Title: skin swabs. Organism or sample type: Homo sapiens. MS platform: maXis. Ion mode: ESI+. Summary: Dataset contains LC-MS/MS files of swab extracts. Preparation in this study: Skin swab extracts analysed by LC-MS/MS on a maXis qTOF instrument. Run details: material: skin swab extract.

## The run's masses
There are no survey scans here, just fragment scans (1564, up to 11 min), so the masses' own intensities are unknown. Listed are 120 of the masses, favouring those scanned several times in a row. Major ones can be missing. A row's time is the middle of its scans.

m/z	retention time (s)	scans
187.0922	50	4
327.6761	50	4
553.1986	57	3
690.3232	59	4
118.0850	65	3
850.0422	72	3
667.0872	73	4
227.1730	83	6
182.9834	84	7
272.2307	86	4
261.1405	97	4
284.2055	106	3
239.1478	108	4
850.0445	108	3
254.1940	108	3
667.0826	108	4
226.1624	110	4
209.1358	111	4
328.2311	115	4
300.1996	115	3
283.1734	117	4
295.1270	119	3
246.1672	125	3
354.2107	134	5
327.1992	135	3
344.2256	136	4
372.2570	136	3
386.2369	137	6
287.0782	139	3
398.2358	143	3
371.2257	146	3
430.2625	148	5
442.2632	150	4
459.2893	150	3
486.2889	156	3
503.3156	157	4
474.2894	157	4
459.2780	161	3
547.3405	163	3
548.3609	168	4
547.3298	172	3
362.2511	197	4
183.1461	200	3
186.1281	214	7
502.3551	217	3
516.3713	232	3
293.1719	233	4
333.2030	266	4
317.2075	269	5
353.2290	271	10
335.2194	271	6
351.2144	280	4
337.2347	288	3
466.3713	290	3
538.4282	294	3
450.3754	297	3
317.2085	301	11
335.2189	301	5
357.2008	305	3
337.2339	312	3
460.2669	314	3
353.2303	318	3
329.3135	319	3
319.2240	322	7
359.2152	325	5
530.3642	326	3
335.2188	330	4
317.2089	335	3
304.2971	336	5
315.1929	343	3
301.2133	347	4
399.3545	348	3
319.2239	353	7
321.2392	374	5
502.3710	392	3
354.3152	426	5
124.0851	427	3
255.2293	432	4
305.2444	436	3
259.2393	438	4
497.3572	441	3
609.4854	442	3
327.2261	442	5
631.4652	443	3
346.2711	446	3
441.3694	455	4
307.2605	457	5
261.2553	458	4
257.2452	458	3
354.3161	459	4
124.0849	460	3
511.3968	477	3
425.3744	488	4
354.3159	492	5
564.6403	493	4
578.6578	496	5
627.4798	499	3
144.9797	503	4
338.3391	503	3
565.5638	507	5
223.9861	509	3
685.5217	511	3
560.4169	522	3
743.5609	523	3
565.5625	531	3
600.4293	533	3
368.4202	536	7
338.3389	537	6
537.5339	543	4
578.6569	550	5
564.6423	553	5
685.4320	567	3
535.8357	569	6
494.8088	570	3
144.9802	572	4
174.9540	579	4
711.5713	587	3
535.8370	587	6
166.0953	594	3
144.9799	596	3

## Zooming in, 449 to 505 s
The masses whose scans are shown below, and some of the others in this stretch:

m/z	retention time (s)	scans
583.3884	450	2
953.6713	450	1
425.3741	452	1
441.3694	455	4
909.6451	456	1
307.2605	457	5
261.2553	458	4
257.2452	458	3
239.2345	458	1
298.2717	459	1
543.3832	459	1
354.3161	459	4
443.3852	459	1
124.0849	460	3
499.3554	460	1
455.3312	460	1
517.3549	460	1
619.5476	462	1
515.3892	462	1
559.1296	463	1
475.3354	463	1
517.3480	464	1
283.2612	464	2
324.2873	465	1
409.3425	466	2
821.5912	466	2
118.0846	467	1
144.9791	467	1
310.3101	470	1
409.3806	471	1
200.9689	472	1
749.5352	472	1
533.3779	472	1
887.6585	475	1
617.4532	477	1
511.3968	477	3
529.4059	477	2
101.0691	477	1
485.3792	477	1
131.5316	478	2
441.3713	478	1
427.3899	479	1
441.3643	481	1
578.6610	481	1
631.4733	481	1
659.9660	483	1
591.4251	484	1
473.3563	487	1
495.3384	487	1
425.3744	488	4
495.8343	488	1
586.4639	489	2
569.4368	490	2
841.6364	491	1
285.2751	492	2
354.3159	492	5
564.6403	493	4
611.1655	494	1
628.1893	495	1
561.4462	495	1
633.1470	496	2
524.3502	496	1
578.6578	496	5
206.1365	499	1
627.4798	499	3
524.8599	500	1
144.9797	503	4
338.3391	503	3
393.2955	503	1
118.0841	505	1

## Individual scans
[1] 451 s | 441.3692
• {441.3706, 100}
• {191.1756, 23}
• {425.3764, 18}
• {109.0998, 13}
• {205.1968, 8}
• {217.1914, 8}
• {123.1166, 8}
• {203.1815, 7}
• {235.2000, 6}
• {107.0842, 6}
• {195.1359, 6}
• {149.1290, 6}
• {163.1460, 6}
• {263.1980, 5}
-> Best ion formula, uncertain: C30H49O2+.
Fragment ions:
  441.3706 = precursor
  263.1980 = C17H27O2+ loss of C13H22
  205.1968 = C15H25+
  203.1815 = C15H23+
  195.1359 = C12H19O2+
  163.1460 = C12H19+
  123.1166 = C9H15+
  109.0998 = C8H13+
  107.0842 = C8H11+

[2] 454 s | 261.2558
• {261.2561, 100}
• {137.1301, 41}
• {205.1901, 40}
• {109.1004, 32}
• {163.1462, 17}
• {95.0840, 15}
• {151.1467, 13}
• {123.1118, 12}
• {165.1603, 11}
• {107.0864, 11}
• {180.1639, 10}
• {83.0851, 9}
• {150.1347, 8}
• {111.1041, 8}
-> The ion is C19H33+. A better scan would help confirm this.

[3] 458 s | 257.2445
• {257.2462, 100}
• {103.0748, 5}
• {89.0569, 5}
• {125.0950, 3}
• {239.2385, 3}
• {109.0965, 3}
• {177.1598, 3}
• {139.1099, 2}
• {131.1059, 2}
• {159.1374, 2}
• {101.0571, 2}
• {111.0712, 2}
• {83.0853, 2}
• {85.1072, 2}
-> Best ion formula, uncertain: C16H33O2+. A better scan would help confirm this.

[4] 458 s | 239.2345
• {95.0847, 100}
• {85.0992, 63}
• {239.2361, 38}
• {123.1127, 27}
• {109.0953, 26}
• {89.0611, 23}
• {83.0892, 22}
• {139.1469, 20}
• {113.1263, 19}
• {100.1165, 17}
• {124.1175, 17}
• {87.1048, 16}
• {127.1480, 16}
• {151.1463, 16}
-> The ion is C16H31O+. A better scan would help confirm this.

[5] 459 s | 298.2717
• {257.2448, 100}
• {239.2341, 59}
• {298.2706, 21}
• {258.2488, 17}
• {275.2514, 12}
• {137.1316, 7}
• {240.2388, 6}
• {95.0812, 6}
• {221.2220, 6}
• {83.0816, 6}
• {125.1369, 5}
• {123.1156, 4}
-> Best ion formula, uncertain: C18H36NO2+. A better scan would help confirm this.
Fragment ions:
  298.2706 = precursor
  257.2448 = C16H33O2+ loss of C2H3N
  239.2341 = C16H31O+ loss of C2H5NO
  137.1316 = C10H17+ loss of C8H19NO2
  123.1156 = C9H15+ loss of C9H21NO2

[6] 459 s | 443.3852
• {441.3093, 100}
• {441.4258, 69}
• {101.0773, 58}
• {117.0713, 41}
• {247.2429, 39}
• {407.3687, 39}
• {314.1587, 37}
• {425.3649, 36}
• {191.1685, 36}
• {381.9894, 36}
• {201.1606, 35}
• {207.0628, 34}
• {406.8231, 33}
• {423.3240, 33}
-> Best ion formula, uncertain: C30H51O2+. A better scan would help confirm this. Some main peaks are unassigned, so the spectrum may be mixed.

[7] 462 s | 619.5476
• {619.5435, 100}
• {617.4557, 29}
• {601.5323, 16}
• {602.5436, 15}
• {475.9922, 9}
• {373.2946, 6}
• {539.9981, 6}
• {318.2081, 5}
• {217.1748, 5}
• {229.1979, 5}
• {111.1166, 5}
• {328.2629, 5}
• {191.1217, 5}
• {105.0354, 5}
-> Losses from the precursor: H2O to 601.5323. Fragments with one fitting formula: 111.1166 C8H15+.

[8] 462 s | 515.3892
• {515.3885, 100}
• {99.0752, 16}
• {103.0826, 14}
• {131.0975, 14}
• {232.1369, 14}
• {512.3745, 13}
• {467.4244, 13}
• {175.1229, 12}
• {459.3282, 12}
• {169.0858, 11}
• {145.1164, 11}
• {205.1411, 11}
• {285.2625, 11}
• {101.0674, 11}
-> The ion is C27H56NaO7+. This ion alone may not settle the call.

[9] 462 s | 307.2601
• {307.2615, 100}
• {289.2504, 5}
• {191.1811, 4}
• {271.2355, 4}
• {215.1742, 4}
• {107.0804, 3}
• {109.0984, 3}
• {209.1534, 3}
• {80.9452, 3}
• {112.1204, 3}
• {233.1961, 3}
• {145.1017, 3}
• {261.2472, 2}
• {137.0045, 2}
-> The ion is C20H35O2+. A better scan would help confirm this.

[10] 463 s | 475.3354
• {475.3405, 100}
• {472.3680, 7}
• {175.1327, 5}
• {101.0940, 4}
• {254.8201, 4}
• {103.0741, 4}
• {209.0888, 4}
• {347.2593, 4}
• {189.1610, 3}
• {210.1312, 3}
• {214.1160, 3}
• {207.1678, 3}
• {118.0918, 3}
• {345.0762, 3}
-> Best ion formula, uncertain: C27H48NaO5+. This ion alone may not settle the call.

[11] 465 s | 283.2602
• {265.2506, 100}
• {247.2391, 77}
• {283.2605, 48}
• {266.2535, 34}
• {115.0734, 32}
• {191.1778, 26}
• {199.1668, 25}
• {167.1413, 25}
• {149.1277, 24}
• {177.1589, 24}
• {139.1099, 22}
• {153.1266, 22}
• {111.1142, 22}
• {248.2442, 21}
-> Best ion formula, uncertain: C18H35O2+.

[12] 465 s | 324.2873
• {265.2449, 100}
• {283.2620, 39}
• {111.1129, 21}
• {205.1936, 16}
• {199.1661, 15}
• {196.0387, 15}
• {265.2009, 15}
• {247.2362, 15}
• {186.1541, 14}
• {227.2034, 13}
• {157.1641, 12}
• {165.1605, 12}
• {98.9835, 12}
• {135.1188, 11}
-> Best ion formula, uncertain: C20H38NO2+. A better scan would help confirm this. Some main peaks are unassigned, so the spectrum may be mixed.

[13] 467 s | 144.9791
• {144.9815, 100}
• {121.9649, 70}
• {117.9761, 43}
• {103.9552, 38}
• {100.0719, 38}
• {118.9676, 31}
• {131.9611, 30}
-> Likely inorganic or metal-containing ion.

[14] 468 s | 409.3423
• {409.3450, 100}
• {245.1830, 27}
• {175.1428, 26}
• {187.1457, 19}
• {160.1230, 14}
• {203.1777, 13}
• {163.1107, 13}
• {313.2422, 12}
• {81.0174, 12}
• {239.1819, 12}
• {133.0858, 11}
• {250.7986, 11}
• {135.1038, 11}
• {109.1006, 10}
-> Best ion formula, uncertain: C29H45O+. A better scan would help confirm this.

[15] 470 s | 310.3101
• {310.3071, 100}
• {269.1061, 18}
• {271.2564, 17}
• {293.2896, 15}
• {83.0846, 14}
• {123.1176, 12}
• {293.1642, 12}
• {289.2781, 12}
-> Best ion formula, uncertain: C20H40NO+. A better scan would help confirm this.

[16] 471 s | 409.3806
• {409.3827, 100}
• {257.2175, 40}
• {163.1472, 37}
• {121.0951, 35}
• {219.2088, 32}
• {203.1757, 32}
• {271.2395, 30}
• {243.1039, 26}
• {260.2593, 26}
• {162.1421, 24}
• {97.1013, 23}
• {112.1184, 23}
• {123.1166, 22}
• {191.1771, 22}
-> Best ion formula, uncertain: C30H49+. A better scan would help confirm this. Some main peaks are unassigned, so the spectrum may be mixed.

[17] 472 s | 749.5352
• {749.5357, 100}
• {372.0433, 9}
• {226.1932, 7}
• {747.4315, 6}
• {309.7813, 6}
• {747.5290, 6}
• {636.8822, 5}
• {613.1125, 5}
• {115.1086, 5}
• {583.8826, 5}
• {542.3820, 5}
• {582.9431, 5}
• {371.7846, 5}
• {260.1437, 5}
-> Best ion formula, uncertain: C38H78NaO12+. This ion alone may not settle the call.

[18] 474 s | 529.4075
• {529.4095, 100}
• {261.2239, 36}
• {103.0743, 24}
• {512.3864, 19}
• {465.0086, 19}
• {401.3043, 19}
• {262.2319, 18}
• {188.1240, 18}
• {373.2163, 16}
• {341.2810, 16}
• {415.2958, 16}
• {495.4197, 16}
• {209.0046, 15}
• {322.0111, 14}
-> Best ion formula, uncertain: C28H58NaO7+. This ion alone may not settle the call.

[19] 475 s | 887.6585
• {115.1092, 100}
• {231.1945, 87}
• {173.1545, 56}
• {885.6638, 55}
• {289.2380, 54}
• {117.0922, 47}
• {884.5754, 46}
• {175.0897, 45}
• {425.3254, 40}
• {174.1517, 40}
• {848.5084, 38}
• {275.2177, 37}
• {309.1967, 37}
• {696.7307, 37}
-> Best ion formula, uncertain: C46H95O15+. A better scan would help confirm this. Some main peaks are unassigned, so the spectrum may be mixed.

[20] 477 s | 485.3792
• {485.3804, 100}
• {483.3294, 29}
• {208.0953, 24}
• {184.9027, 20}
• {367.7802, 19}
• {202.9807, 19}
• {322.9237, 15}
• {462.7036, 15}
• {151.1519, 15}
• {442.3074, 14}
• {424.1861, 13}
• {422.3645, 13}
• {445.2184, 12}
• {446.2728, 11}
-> Best ion formula, uncertain: C26H54NaO6+. This ion alone may not settle the call. Some main peaks are unassigned, so the spectrum may be mixed.

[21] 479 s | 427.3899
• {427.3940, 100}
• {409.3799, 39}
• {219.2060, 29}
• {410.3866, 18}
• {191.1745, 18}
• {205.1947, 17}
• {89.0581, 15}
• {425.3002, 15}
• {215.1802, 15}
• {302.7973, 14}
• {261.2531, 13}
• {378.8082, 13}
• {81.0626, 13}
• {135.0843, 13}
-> The ion is C30H51O+. A better scan would help confirm this. Some main peaks are unassigned, so the spectrum may be mixed.

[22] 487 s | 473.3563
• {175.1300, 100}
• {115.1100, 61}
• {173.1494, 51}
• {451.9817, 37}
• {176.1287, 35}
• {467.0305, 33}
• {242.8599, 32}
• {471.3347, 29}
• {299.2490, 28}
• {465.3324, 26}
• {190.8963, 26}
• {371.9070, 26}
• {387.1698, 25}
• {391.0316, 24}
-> Best ion formula, uncertain: C30H49O4+. A better scan would help confirm this. Some main peaks are unassigned, so the spectrum may be mixed.

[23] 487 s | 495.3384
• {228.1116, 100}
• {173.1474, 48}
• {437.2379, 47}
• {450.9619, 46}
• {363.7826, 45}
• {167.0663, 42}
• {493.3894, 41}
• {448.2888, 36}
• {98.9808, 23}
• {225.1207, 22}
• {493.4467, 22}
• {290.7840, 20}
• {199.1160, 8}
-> Best ion formula, uncertain: C30H48NaO4+. This ion alone may not settle the call.

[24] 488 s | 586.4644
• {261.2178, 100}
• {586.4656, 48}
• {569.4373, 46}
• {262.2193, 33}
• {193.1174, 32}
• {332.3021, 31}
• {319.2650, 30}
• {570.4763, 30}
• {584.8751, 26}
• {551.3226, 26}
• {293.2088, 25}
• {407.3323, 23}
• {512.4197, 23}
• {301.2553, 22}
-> Losses from the precursor: NH3 to 569.4373.

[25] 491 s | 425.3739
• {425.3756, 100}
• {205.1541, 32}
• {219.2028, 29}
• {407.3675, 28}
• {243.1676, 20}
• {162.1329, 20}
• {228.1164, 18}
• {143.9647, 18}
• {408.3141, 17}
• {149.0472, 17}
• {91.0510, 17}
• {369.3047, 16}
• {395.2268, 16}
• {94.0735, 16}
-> Best ion formula, uncertain: C30H49O+. A better scan would help confirm this. Some main peaks are unassigned, so the spectrum may be mixed.

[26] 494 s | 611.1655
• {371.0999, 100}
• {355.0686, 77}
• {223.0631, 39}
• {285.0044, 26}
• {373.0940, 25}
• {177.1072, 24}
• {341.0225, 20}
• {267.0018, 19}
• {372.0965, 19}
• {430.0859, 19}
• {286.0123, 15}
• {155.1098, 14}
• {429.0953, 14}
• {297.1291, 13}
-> Best ion formula, uncertain: C27H31O16+. This ion alone may not settle the call.
Fragment ions:
  429.0953 = C25H17O7+
  371.0999 = C16H19O10+
  297.1291 = C22H17O+

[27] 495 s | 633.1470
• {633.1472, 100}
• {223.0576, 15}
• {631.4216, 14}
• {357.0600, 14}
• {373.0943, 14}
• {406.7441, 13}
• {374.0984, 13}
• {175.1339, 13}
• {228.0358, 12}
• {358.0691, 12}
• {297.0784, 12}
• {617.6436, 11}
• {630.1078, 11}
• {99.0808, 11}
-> Best ion formula, uncertain: C27H30NaO16+. A better scan would help confirm this.

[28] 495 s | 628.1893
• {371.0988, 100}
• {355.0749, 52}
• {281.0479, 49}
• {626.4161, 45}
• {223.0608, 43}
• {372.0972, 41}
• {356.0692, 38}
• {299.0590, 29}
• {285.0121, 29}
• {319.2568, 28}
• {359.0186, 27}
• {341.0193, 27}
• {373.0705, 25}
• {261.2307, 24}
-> Not annotated.

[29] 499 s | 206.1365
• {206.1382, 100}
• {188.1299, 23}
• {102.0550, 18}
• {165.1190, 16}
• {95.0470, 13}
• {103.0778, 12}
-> Best ion formula, uncertain: C9H20NO4+.
Fragment ions:
  206.1382 = precursor
  188.1299 = C9H18NO3+ loss of H2O
  102.0550 = C4H8NO2+ loss of C5H12O2
Candidates for C9H19NO4 [M+H]+, with the chance of each:
  Dexpanthenol, CC(C)(CO)C(O)C(=O)NCCCO, p=0.48
  none of these, p=0.52

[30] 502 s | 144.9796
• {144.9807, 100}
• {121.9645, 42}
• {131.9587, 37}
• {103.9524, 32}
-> Likely inorganic or metal-containing ion.

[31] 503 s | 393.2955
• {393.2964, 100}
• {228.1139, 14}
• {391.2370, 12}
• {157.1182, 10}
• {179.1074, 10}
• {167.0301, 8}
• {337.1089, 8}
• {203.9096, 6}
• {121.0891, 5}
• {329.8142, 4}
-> Best ion formula, uncertain: C24H41O4+. A better scan would help confirm this.

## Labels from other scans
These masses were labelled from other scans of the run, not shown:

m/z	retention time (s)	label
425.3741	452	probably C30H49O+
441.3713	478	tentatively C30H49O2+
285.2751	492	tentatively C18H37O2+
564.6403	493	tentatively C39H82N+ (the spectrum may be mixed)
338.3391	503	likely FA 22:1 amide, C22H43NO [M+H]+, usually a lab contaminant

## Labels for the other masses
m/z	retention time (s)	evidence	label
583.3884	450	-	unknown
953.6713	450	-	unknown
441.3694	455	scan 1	tentatively C30H49O2+
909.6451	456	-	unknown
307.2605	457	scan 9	probably C20H35O2+
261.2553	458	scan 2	probably C19H33+
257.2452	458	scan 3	tentatively C16H33O2+
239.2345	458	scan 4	probably C16H31O+
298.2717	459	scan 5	tentatively C18H36NO2+
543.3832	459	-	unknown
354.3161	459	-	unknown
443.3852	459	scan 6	tentatively C30H51O2+ (the spectrum may be mixed)
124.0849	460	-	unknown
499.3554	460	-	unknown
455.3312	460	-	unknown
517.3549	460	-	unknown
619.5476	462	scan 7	unknown
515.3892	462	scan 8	probably C27H56NaO7+
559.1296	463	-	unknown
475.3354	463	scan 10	tentatively C27H48NaO5+
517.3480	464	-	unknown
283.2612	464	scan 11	tentatively C18H35O2+
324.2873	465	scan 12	tentatively C20H38NO2+ (the spectrum may be mixed)
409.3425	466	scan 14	tentatively C29H45O+
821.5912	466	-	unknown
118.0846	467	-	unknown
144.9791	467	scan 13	probably an inorganic or metal-containing ion
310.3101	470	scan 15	tentatively C20H40NO+
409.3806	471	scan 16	tentatively C30H49+ (the spectrum may be mixed)
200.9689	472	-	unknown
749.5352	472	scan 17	tentatively C38H78NaO12+
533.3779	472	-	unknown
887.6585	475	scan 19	tentatively C46H95O15+ (the spectrum may be mixed)
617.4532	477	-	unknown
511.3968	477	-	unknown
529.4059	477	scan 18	tentatively C28H58NaO7+
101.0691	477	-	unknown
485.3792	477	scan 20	tentatively C26H54NaO6+ (the spectrum may be mixed)
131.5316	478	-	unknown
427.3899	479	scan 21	probably C30H51O+ (the spectrum may be mixed)
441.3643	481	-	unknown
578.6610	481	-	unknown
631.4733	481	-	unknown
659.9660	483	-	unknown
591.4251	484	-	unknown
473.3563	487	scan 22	tentatively C30H49O4+ (the spectrum may be mixed)
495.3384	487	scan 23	tentatively C30H48NaO4+
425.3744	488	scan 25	tentatively C30H49O+ (the spectrum may be mixed)
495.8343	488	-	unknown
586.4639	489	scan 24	unknown
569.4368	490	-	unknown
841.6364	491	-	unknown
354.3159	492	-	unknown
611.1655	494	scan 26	tentatively C27H31O16+
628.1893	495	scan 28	unknown
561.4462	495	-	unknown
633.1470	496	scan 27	tentatively C27H30NaO16+
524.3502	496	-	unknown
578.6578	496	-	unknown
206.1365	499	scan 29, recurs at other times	tentatively C9H20NO4+ (perhaps background, or a peak's tail)
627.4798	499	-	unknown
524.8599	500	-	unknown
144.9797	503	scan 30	probably an inorganic or metal-containing ion
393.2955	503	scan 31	tentatively C24H41O4+
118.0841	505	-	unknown